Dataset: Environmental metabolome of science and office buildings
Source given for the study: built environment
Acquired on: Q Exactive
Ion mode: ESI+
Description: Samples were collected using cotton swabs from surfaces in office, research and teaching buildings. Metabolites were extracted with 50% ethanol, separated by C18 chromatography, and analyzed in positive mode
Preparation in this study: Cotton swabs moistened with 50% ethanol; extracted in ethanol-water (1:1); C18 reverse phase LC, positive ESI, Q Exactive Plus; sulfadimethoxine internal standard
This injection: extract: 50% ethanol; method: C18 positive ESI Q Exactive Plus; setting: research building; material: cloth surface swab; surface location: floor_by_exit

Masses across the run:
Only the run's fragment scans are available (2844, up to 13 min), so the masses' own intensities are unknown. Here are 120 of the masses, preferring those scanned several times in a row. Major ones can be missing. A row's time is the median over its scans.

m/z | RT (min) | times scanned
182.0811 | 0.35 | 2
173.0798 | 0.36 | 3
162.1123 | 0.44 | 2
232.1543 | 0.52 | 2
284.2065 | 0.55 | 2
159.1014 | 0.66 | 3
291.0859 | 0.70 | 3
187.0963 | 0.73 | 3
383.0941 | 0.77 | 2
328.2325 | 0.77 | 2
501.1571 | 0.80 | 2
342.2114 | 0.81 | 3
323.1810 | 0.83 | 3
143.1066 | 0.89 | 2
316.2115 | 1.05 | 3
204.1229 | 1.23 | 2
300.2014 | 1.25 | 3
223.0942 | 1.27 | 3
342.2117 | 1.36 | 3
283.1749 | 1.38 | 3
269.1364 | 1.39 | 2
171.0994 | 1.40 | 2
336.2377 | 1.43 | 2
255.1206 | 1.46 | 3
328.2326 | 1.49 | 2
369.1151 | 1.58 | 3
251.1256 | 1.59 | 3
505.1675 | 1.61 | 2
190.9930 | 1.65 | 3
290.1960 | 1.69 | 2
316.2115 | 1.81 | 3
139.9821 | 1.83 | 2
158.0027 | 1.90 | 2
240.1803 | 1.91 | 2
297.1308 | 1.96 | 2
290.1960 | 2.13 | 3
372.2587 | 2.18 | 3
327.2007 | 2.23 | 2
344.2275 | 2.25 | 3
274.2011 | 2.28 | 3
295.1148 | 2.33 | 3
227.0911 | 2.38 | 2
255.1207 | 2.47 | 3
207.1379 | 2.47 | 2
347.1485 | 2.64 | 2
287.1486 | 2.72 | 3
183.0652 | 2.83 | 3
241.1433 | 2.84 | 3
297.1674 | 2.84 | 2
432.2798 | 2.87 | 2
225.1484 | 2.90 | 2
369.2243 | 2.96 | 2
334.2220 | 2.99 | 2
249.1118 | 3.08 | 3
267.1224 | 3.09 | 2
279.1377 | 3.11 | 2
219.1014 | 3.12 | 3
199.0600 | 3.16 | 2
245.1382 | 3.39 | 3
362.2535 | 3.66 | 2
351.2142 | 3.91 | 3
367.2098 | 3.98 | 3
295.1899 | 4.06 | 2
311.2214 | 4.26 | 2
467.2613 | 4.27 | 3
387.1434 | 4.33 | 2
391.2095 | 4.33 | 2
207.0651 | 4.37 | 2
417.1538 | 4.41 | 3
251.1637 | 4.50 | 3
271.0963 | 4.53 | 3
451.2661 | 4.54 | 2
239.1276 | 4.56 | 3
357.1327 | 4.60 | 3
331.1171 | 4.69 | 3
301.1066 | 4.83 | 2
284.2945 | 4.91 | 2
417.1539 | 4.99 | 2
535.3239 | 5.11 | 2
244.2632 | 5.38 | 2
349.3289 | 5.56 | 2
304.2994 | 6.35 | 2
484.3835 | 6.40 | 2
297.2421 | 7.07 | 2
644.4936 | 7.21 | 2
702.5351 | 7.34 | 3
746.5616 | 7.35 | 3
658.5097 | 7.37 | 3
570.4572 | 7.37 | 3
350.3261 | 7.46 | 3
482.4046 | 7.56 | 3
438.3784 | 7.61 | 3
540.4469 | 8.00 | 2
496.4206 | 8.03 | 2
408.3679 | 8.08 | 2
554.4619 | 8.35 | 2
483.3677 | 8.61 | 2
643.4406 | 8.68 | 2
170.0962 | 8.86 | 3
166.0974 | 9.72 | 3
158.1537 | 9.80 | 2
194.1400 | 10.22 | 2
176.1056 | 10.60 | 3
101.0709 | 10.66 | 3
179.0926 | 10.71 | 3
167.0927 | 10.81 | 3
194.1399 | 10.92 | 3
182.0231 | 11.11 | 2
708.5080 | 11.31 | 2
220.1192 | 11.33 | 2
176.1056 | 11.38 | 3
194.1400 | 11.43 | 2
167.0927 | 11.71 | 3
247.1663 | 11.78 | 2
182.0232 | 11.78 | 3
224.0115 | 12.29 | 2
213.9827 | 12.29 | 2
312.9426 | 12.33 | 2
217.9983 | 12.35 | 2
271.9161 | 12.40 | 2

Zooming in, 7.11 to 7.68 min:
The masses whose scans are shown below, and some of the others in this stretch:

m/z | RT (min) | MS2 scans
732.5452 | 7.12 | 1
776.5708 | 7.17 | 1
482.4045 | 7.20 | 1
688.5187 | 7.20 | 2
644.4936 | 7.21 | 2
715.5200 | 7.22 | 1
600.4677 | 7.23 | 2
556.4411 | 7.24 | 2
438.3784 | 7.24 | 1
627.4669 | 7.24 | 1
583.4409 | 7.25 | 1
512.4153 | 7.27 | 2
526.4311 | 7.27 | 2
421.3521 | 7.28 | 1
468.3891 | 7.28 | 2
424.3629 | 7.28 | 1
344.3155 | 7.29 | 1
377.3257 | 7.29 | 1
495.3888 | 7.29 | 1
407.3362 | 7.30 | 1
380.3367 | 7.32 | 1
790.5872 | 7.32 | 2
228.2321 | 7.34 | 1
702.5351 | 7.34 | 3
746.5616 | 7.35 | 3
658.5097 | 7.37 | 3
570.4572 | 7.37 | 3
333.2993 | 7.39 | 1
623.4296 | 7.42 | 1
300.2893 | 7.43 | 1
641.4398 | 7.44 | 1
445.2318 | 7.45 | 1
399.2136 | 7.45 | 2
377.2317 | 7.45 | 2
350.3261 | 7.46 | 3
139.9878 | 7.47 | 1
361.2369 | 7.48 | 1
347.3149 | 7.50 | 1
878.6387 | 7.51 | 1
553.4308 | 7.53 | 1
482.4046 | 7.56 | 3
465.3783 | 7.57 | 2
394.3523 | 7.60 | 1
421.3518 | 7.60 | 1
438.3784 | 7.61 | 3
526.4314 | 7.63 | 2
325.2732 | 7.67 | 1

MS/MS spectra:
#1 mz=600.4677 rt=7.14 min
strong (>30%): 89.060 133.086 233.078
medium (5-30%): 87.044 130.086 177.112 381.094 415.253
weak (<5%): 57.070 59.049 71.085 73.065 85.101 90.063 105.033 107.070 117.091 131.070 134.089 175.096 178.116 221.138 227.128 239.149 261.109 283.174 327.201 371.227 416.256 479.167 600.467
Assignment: Likely Polidocanol, CCCCCCCCCCCCOCCOCCOCCOCCOCCOCCOCCOCCOCCO or a close isomer (C30H62O10, [M+NH4]+). Class: Organooxygen compounds.
Peak assignments:
- 600.467 C30H66NO10+ precursor
- 415.253 C18H39O10+
- 177.112 C8H17O4+
- 133.086 C6H13O3+
- 89.060 C4H9O2+
- 87.044 C4H7O2+

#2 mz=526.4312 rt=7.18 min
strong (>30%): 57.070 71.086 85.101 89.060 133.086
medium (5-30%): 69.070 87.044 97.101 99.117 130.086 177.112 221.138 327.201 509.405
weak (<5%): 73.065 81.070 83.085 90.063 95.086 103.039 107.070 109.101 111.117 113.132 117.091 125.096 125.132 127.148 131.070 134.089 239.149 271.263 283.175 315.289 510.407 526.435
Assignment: Tentatively CCCCCCCCCCCCCOCCOCCOCCOCCOCCOCCOCCO or a related isomer (C27H56O8, [M+NH4]+). Class: Organooxygen compounds.
Peak assignments:
- 526.435 C27H60NO8+ precursor
- 509.405 C27H57O8+ (loss of NH3)
- 327.201 C14H31O8+
- 117.091 C6H13O2+
- 111.117 C8H15+
- 103.039 C4H7O3+
- 99.117 C7H15+
- 97.101 C7H13+
- 87.044 C4H7O2+
- 85.101 C6H13+
- 83.085 C6H11+
- 71.086 C5H11+
- 69.070 C5H9+
- 57.070 C4H9+

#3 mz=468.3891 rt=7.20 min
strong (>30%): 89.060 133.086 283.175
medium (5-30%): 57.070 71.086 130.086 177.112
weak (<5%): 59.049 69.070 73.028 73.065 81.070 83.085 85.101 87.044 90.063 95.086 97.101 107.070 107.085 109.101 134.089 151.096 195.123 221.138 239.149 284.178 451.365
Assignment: Ion C24H54NO7+, likely [M+NH4]+ of C24H50O7; structure open. Class: Organooxygen compounds.
Peak assignments:
- 283.175 C12H27O7+
- 239.149 C10H23O6+
- 195.123 C8H19O5+
- 71.086 C5H11+
- 57.070 C4H9+
Structure candidates for C24H50O7 [M+NH4]+, most likely first:
- 0.38 Hexaethylene glycol monododecyl ether, CCCCCCCCCCCCOCCOCCOCCOCCOCCOCCO
- 0.05 CCCCCCCCCCC(C)OCCOCCOCCOCCOCCOCCO (in silico)
- 0.57 not listed

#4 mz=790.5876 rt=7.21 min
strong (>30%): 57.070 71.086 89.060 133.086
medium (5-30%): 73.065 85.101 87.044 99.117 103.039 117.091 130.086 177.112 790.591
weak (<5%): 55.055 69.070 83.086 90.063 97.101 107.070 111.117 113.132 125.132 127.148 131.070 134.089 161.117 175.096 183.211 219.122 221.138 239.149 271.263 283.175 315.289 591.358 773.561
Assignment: Ion C39H84NO14+, likely [M+NH4]+ of C39H80O14; structure open. Class: Organooxygen compounds.
Peak assignments:
- 790.591 C39H84NO14+ precursor
- 315.289 C19H39O3+
- 221.138 C10H21O5+
- 177.112 C8H17O4+
- 133.086 C6H13O3+
- 131.070 C6H11O3+
- 117.091 C6H13O2+
- 111.117 C8H15+
- 103.039 C4H7O3+
- 99.117 C7H15+
- 89.060 C4H9O2+
- 87.044 C4H7O2+
- 85.101 C6H13+
- 73.065 C4H9O+
- 71.086 C5H11+
- 69.070 C5H9+
- 57.070 C4H9+
Structure candidates for C39H80O14 [M+NH4]+, most likely first:
- 0.26 CCCCCCCCCCCCCOCCOCCOCCOCCOCCOCCOCCOCCOCCOCCOCCOCCOCCO
- 0.05 CC(C)CCCCCCCCCCOCCOCCOCCOCCOCCOCCOCCOCCOCCOCCOCCOCCOCCO
- 0.69 not listed

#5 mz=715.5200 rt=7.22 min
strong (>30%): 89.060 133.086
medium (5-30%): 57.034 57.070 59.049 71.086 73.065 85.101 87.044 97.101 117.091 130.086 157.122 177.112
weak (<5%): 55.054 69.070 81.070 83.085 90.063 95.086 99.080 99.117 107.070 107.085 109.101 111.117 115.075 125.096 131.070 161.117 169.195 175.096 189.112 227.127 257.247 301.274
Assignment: Ion formula C36H75O13+; adduct and structure open. Class: Organooxygen compounds.
Peak assignments:
- 177.112 C8H17O4+
- 157.122 C9H17O2+
- 133.086 C6H13O3+
- 117.091 C6H13O2+
- 99.080 C6H11O+
- 97.101 C7H13+
- 89.060 C4H9O2+
- 87.044 C4H7O2+
- 85.101 C6H13+
- 83.085 C6H11+
- 73.065 C4H9O+
- 71.086 C5H11+
- 59.049 C3H7O+
- 57.070 C4H9+
- 57.034 C3H5O+

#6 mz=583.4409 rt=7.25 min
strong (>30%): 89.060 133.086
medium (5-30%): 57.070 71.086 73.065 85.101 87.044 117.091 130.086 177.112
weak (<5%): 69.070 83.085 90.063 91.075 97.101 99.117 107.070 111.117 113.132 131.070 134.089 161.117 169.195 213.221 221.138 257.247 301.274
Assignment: Appears at about the same time as scan 1, and together they fit one molecule, C30H62O10, as [M+NH4]+ there and [M+H]+ here. Likely Polidocanol, CCCCCCCCCCCCOCCOCCOCCOCCOCCOCCOCCOCCOCCO or a close isomer (C30H62O10, [M+H]+). Class: Organooxygen compounds.
Peak assignments:
- 177.112 C8H17O4+
- 133.086 C6H13O3+
- 117.091 C6H13O2+
- 97.101 C7H13+
- 89.060 C4H9O2+
- 87.044 C4H7O2+
- 85.101 C6H13+
- 73.065 C4H9O+
- 71.086 C5H11+
- 57.070 C4H9+

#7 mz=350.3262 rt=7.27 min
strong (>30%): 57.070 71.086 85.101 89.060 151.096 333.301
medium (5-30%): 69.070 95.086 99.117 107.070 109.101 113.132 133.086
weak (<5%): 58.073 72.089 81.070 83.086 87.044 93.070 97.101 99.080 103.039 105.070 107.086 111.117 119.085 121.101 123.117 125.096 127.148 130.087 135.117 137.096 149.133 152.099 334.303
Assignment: Tentatively 2-[2-(2-tridecoxyethoxy)ethoxy]ethanol, CCCCCCCCCCCCCOCCOCCOCCO or a related isomer (C19H40O4, [M+NH4]+). Class: Organooxygen compounds.
Peak assignments:
- 151.096 C6H15O4+
- 123.117 C9H15+
- 113.132 C8H17+
- 109.101 C8H13+
- 107.070 C4H11O3+
- 99.117 C7H15+
- 97.101 C7H13+
- 95.086 C7H11+
- 85.101 C6H13+
- 83.086 C6H11+
- 81.070 C6H9+
- 71.086 C5H11+
- 69.070 C5H9+
- 57.070 C4H9+

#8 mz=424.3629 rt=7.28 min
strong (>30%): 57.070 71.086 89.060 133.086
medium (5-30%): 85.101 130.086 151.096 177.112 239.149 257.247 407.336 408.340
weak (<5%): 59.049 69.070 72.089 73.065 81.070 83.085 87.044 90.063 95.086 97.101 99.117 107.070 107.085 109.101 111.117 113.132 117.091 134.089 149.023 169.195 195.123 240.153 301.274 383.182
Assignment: Tentatively Laureth-5, CCCCCCCCCCCCOCCOCCOCCOCCOCCO or a related isomer (C22H46O6, [M+NH4]+). Class: Organooxygen compounds.
Peak assignments:
- 407.336 C22H47O6+ (loss of NH3)
- 239.149 C10H23O6+
- 151.096 C6H15O4+
- 99.117 C7H15+
- 97.101 C7H13+
- 85.101 C6H13+
- 73.065 C4H9O+
- 71.086 C5H11+
- 69.070 C5H9+
- 57.070 C4H9+

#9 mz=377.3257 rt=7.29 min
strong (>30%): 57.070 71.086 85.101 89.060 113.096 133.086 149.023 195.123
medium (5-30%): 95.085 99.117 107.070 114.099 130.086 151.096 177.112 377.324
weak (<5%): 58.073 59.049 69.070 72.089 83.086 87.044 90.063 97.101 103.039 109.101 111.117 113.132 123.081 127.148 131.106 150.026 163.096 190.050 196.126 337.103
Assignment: Tentatively 2-[2-[2-(2-tridecoxyethoxy)ethoxy]ethoxy]ethanol, CCCCCCCCCCCCCOCCOCCOCCOCCO or a related isomer (C21H44O5, [M+H]+). Class: Organooxygen compounds.
Peak assignments:
- 377.324 C21H45O5+ precursor
- 195.123 C8H19O5+
- 151.096 C6H15O4+
- 113.096 C7H13O+
- 107.070 C4H11O3+
- 99.117 C7H15+
- 95.085 C7H11+
- 85.101 C6H13+
- 71.086 C5H11+
- 57.070 C4H9+

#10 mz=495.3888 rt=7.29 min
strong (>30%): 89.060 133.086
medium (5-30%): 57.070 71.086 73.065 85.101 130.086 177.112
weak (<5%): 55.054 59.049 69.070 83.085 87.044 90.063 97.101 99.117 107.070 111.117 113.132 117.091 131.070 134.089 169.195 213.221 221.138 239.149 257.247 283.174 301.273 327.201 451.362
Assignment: Ion formula C26H55O8+; adduct and structure open.
Peak assignments:
- 177.112 C8H17O4+
- 133.086 C6H13O3+
- 117.091 C6H13O2+
- 97.101 C7H13+
- 89.060 C4H9O2+
- 85.101 C6H13+
- 73.065 C4H9O+
- 71.086 C5H11+
- 57.070 C4H9+

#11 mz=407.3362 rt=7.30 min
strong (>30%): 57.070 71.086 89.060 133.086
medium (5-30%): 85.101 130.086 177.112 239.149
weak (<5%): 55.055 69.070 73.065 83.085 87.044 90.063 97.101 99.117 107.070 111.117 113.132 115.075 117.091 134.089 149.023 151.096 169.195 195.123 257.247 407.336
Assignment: Appears at about the same time as scan 8, and the two masses fit one molecule, C22H46O6, as [M+NH4]+ there and [M+H]+ here. Putatively Laureth-5 (C22H46O6, [M+H]+): CCCCCCCCCCCCOCCOCCOCCOCCOCCO The spectrum does not place double bonds or branches. Compound class: Organic oxygen compounds > Organooxygen compounds.
Peak assignments:
- 407.336 C22H47O6+ precursor
- 239.149 C10H23O6+
- 195.123 C8H19O5+
- 169.195 C12H25+
- 151.096 C6H15O4+
- 117.091 C6H13O2+
- 113.132 C8H17+
- 111.117 C8H15+
- 99.117 C7H15+
- 97.101 C7H13+
- 87.044 C4H7O2+
- 85.101 C6H13+
- 83.085 C6H11+
- 73.065 C4H9O+
- 71.086 C5H11+
- 69.070 C5H9+
- 57.070 C4H9+

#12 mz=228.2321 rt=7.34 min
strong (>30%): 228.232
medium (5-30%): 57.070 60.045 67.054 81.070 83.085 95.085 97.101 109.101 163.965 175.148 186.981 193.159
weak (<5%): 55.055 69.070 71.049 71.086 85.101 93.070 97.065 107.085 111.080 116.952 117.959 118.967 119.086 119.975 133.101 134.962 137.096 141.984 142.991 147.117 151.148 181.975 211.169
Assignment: Ion C14H30NO+, likely [M+H]+ of C14H29NO; structure open.
Peak assignments:
- 228.232 C14H30NO+ precursor
- 151.148 C11H19+
- 111.080 C7H11O+
- 109.101 C8H13+
- 107.085 C8H11+
- 97.101 C7H13+
- 97.065 C6H9O+
- 95.085 C7H11+
- 93.070 C7H9+
- 85.101 C6H13+
- 83.085 C6H11+
- 81.070 C6H9+
- 71.086 C5H11+
- 71.049 C4H7O+
- 69.070 C5H9+
- 67.054 C5H7+
- 60.045 C2H6NO+
- 57.070 C4H9+
- 55.055 C4H7+
Structure candidates for C14H29NO [M+H]+, most likely first:
- 0.15 Tetradecanamide, CCCCCCCCCCCCCC(N)=O
- 0.07 N-dodecylacetamide, CCCCCCCCCCCCNC(C)=O
- 0.78 not listed

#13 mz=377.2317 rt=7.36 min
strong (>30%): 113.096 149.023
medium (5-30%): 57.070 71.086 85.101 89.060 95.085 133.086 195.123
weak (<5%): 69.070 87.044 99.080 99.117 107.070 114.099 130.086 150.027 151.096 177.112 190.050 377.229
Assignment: Ion C22H33O5+, likely [M+H]+ of C22H32O5; structure open.
Peak assignments:
- 377.229 C22H33O5+ precursor
- 195.123 C8H19O5+
- 149.023 C8H5O3+
- 113.096 C7H13O+
- 95.085 C7H11+
- 85.101 C6H13+
- 71.086 C5H11+
- 57.070 C4H9+

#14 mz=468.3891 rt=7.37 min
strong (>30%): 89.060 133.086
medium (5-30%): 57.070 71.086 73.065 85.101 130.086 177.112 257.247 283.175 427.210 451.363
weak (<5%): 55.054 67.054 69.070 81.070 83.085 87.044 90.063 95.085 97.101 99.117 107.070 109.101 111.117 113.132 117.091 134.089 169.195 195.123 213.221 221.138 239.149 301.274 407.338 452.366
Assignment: Tentatively Hexaethylene glycol monododecyl ether, CCCCCCCCCCCCOCCOCCOCCOCCOCCOCCO or a related isomer (C24H50O7, [M+NH4]+).
Peak assignments:
- 451.363 C24H51O7+ (loss of NH3)
- 283.175 C12H27O7+
- 257.247 C16H33O2+
- 109.101 C8H13+
- 97.101 C7H13+
- 85.101 C6H13+
- 73.065 C4H9O+
- 71.086 C5H11+
- 57.070 C4H9+

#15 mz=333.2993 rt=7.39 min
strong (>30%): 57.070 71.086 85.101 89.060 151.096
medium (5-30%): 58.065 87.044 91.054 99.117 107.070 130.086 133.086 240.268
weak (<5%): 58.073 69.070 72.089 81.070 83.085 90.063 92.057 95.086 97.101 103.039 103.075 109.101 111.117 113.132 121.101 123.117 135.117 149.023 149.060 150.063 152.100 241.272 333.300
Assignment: Comes out with scan 7, and the two masses fit one molecule, C19H40O4, as [M+NH4]+ there and [M+H]+ here. The ion is then C19H41O4+.
Peak assignments:
- 333.300 C19H41O4+ precursor
- 151.096 C6H15O4+
- 109.101 C8H13+
- 107.070 C4H11O3+
- 99.117 C7H15+
- 95.086 C7H11+
- 91.054 C7H7+
- 87.044 C4H7O2+
- 85.101 C6H13+
- 71.086 C5H11+
- 69.070 C5H9+
- 57.070 C4H9+

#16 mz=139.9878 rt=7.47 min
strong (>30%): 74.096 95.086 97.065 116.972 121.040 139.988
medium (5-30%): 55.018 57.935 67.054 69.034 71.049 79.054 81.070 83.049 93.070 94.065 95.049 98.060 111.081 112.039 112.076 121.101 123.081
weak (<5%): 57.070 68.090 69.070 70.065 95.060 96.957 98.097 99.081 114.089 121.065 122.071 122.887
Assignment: Likely inorganic or metal-containing ion. This scan alone may not settle the call.

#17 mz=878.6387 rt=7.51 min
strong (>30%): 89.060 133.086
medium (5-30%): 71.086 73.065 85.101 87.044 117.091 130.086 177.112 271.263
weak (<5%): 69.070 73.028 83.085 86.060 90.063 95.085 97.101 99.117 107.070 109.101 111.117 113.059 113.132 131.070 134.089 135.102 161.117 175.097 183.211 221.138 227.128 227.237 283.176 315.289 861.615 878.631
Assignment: Tentatively CCCCCCCCCCCCCOCCOCCOCCOCCOCCOCCOCCOCCOCCOCCOCCOCCOCCOCCOCCO or a related isomer (C43H88O16, [M+NH4]+).
Peak assignments:
- 878.631 C43H92NO16+ precursor
- 271.263 C17H35O2+
- 177.112 C8H17O4+
- 133.086 C6H13O3+
- 131.070 C6H11O3+
- 117.091 C6H13O2+
- 89.060 C4H9O2+
- 87.044 C4H7O2+
- 85.101 C6H13+
- 73.065 C4H9O+
- 71.086 C5H11+
Structure candidates for C43H88O16 [M+NH4]+, most likely first:
- 0.28 CCCCCCCCCCCCCOCCOCCOCCOCCOCCOCCOCCOCCOCCOCCOCCOCCOCCOCCOCCO
- 0.07 CC(C)CCCCCCCCCCOCCOCCOCCOCCOCCOCCOCCOCCOCCOCCOCCOCCOCCOCCOCCO
- 0.65 not listed

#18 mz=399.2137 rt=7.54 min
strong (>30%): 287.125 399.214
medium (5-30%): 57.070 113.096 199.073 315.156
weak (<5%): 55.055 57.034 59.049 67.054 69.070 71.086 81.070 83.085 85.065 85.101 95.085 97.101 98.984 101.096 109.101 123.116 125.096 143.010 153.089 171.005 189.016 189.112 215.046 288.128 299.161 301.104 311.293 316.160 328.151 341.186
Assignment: Appears at about the same time as scan 13, and together they fit one molecule, C22H32O5, as [M+H]+ there and [M+Na]+ here. So this ion is probably C22H32NaO5+.
Peak assignments:
- 399.214 C22H32NaO5+ precursor
- 315.156 C17H24NaO4+ (loss of C5H8O)
- 301.104 C15H18NaO5+ (loss of C7H14)
- 299.161 C17H24NaO3+
- 287.125 C15H20NaO4+
- 199.073 C11H12NaO2+
- 189.016 C8H6NaO4+
- 153.089 C7H14NaO2+
- 143.010 C7H4NaO2+
- 125.096 C8H13O+
- 113.096 C7H13O+
- 109.101 C8H13+
- 101.096 C6H13O+
- 97.101 C7H13+
- 83.085 C6H11+
- 71.086 C5H11+
- 57.070 C4H9+
- 55.055 C4H7+

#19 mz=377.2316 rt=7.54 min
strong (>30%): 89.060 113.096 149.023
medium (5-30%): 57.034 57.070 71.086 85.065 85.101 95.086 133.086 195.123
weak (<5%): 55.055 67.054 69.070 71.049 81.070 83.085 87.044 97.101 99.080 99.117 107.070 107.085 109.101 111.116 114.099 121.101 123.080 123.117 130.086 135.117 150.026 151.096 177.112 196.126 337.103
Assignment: Ion C22H33O5+, likely [M+H]+ of C22H32O5; structure open. Class: Benzene and substituted derivatives.
Peak assignments:
- 195.123 C8H19O5+
- 151.096 C6H15O4+
- 149.023 C8H5O3+
- 113.096 C7H13O+
- 107.070 C4H11O3+
- 95.086 C7H11+
- 85.101 C6H13+
- 85.065 C5H9O+
- 71.086 C5H11+
- 57.070 C4H9+
- 57.034 C3H5O+

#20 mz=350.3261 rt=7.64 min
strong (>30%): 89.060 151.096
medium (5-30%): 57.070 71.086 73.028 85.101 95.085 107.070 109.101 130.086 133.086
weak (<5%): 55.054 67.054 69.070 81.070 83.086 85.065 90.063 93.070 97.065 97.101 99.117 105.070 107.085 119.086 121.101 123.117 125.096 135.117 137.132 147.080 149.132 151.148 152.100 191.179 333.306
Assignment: Tentatively 2-[2-(2-tridecoxyethoxy)ethoxy]ethanol, CCCCCCCCCCCCCOCCOCCOCCO or a related isomer (C19H40O4, [M+NH4]+). Class: Organooxygen compounds.
Peak assignments:
- 151.096 C6H15O4+
- 123.117 C9H15+
- 109.101 C8H13+
- 107.070 C4H11O3+
- 95.085 C7H11+
- 85.101 C6H13+
- 83.086 C6H11+
- 81.070 C6H9+
- 73.028 C3H5O2+
- 71.086 C5H11+
- 69.070 C5H9+
- 57.070 C4H9+

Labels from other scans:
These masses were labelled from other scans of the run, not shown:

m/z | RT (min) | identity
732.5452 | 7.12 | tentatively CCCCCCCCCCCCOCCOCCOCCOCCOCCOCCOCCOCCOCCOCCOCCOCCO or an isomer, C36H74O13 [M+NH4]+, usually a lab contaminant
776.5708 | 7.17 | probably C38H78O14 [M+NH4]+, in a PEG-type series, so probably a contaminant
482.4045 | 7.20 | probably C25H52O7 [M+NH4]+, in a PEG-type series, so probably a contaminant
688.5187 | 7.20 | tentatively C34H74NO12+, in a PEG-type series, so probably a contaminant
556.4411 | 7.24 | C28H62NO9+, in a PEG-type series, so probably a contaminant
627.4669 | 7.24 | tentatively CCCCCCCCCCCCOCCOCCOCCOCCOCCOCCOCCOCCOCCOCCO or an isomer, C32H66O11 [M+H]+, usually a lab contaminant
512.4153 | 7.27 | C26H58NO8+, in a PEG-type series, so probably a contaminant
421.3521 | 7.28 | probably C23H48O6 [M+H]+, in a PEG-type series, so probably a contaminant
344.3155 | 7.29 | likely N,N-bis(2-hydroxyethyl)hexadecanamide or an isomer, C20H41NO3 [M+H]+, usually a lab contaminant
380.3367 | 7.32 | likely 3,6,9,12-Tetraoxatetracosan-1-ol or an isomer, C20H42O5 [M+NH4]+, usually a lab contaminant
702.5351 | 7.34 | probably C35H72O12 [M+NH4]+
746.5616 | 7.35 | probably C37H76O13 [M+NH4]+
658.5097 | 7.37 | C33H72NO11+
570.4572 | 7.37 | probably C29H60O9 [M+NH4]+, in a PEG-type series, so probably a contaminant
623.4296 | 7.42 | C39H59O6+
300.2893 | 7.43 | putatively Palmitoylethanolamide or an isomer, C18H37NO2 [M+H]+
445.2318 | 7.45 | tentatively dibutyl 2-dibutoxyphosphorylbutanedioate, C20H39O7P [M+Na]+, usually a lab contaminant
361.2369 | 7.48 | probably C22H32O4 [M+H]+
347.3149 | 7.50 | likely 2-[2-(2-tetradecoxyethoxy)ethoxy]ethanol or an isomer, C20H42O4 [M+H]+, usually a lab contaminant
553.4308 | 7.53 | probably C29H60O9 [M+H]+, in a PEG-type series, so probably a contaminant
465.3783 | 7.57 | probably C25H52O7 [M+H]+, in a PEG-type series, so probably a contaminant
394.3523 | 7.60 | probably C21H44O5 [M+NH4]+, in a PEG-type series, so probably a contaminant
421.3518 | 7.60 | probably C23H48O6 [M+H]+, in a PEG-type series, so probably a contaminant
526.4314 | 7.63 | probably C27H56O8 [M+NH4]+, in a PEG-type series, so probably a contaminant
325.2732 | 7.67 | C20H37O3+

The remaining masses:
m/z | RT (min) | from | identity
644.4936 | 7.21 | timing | probably [M+NH4]+ of the molecule that gives 627.4669 (tentatively CCCCCCCCCCCCOCCOCCOCCOCCOCCOCCOCCOCCOCCOCCO or an isomer), usually a lab contaminant
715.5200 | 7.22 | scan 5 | C36H75O13+, in a PEG-type series, so probably a contaminant
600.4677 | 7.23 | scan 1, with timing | probably [M+NH4]+ of the molecule that gives 583.4409 (likely Polidocanol or an isomer), usually a lab contaminant
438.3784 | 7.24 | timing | probably [M+NH4]+ of the molecule that gives 421.3521 (C23H48O6), in a PEG-type series, so probably a contaminant
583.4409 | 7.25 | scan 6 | likely Polidocanol or an isomer, C30H62O10 [M+H]+, usually a lab contaminant
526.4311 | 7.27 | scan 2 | tentatively CCCCCCCCCCCCCOCCOCCOCCOCCOCCOCCOCCO or an isomer, C27H56O8 [M+NH4]+, usually a lab contaminant
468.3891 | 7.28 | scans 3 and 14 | tentatively Hexaethylene glycol monododecyl ether or an isomer, C24H50O7 [M+NH4]+, usually a lab contaminant
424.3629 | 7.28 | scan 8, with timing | probably [M+NH4]+ of the molecule that gives 407.3362 (putatively Laureth-5 or an isomer), usually a lab contaminant
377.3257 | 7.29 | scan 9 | tentatively 2-[2-[2-(2-tridecoxyethoxy)ethoxy]ethoxy]ethanol or an isomer, C21H44O5 [M+H]+, usually a lab contaminant
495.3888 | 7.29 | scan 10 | C26H55O8+, in a PEG-type series, so probably a contaminant
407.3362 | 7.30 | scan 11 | putatively Laureth-5 or an isomer, C22H46O6 [M+H]+, usually a lab contaminant
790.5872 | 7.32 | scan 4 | probably C39H80O14 [M+NH4]+
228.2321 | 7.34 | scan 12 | probably C14H29NO [M+H]+
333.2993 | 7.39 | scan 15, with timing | probably [M+H]+ of the molecule that gives 350.3261 (tentatively 2-[2-(2-tridecoxyethoxy)ethoxy]ethanol or an isomer), usually a lab contaminant
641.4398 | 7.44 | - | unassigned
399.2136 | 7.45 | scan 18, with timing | probably [M+Na]+ of the molecule that gives 377.2317 (C22H32O5)
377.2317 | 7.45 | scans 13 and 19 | probably C22H32O5 [M+H]+
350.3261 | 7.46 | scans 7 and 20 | tentatively 2-[2-(2-tridecoxyethoxy)ethoxy]ethanol or an isomer, C19H40O4 [M+NH4]+, usually a lab contaminant
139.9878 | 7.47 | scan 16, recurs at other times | probably an inorganic or metal-containing ion (perhaps background, or a peak's tail)
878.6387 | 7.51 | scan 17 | tentatively CCCCCCCCCCCCCOCCOCCOCCOCCOCCOCCOCCOCCOCCOCCOCCOCCOCCOCCOCCO or an isomer, C43H88O16 [M+NH4]+, usually a lab contaminant
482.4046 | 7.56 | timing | probably [M+NH4]+ of the molecule that gives 465.3783 (C25H52O7), in a PEG-type series, so probably a contaminant
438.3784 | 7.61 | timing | probably [M+NH4]+ of the molecule that gives 421.3518 (C23H48O6), in a PEG-type series, so probably a contaminant

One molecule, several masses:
- At 7.24 min, 2 masses probably come from one molecule, tentatively CCCCCCCCCCCCOCCOCCOCCOCCOCCOCCOCCOCCOCCOCCO or an isomer (C32H66O11), usually a lab contaminant: 627.4669 [M+H]+ and 644.4936 [M+NH4]+.
- At 7.25 min, 2 masses probably come from one molecule, likely Polidocanol or an isomer (C30H62O10), usually a lab contaminant: 583.4409 [M+H]+ and 600.4677 [M+NH4]+.
- At 7.28 min, 2 masses probably come from one molecule, C23H48O6, in a PEG-type series, so probably a contaminant: 421.3521 [M+H]+ and 438.3784 [M+NH4]+.
- At 7.30 min, 2 masses probably come from one molecule, putatively Laureth-5 or an isomer (C22H46O6), usually a lab contaminant: 407.3362 [M+H]+ and 424.3629 [M+NH4]+.
- At 7.45 min, 2 masses probably come from one molecule, C22H32O5: 377.2317 [M+H]+ and 399.2136 [M+Na]+.
- At 7.46 min, 2 masses probably come from one molecule, tentatively 2-[2-(2-tridecoxyethoxy)ethoxy]ethanol or an isomer (C19H40O4), usually a lab contaminant: 350.3261 [M+NH4]+ and 333.2993 [M+H]+.
- At 7.57 min, 2 masses probably come from one molecule, C25H52O7, in a PEG-type series, so probably a contaminant: 465.3783 [M+H]+ and 482.4046 [M+NH4]+.
- At 7.60 min, 2 masses probably come from one molecule, C23H48O6, in a PEG-type series, so probably a contaminant: 421.3518 [M+H]+ and 438.3784 [M+NH4]+.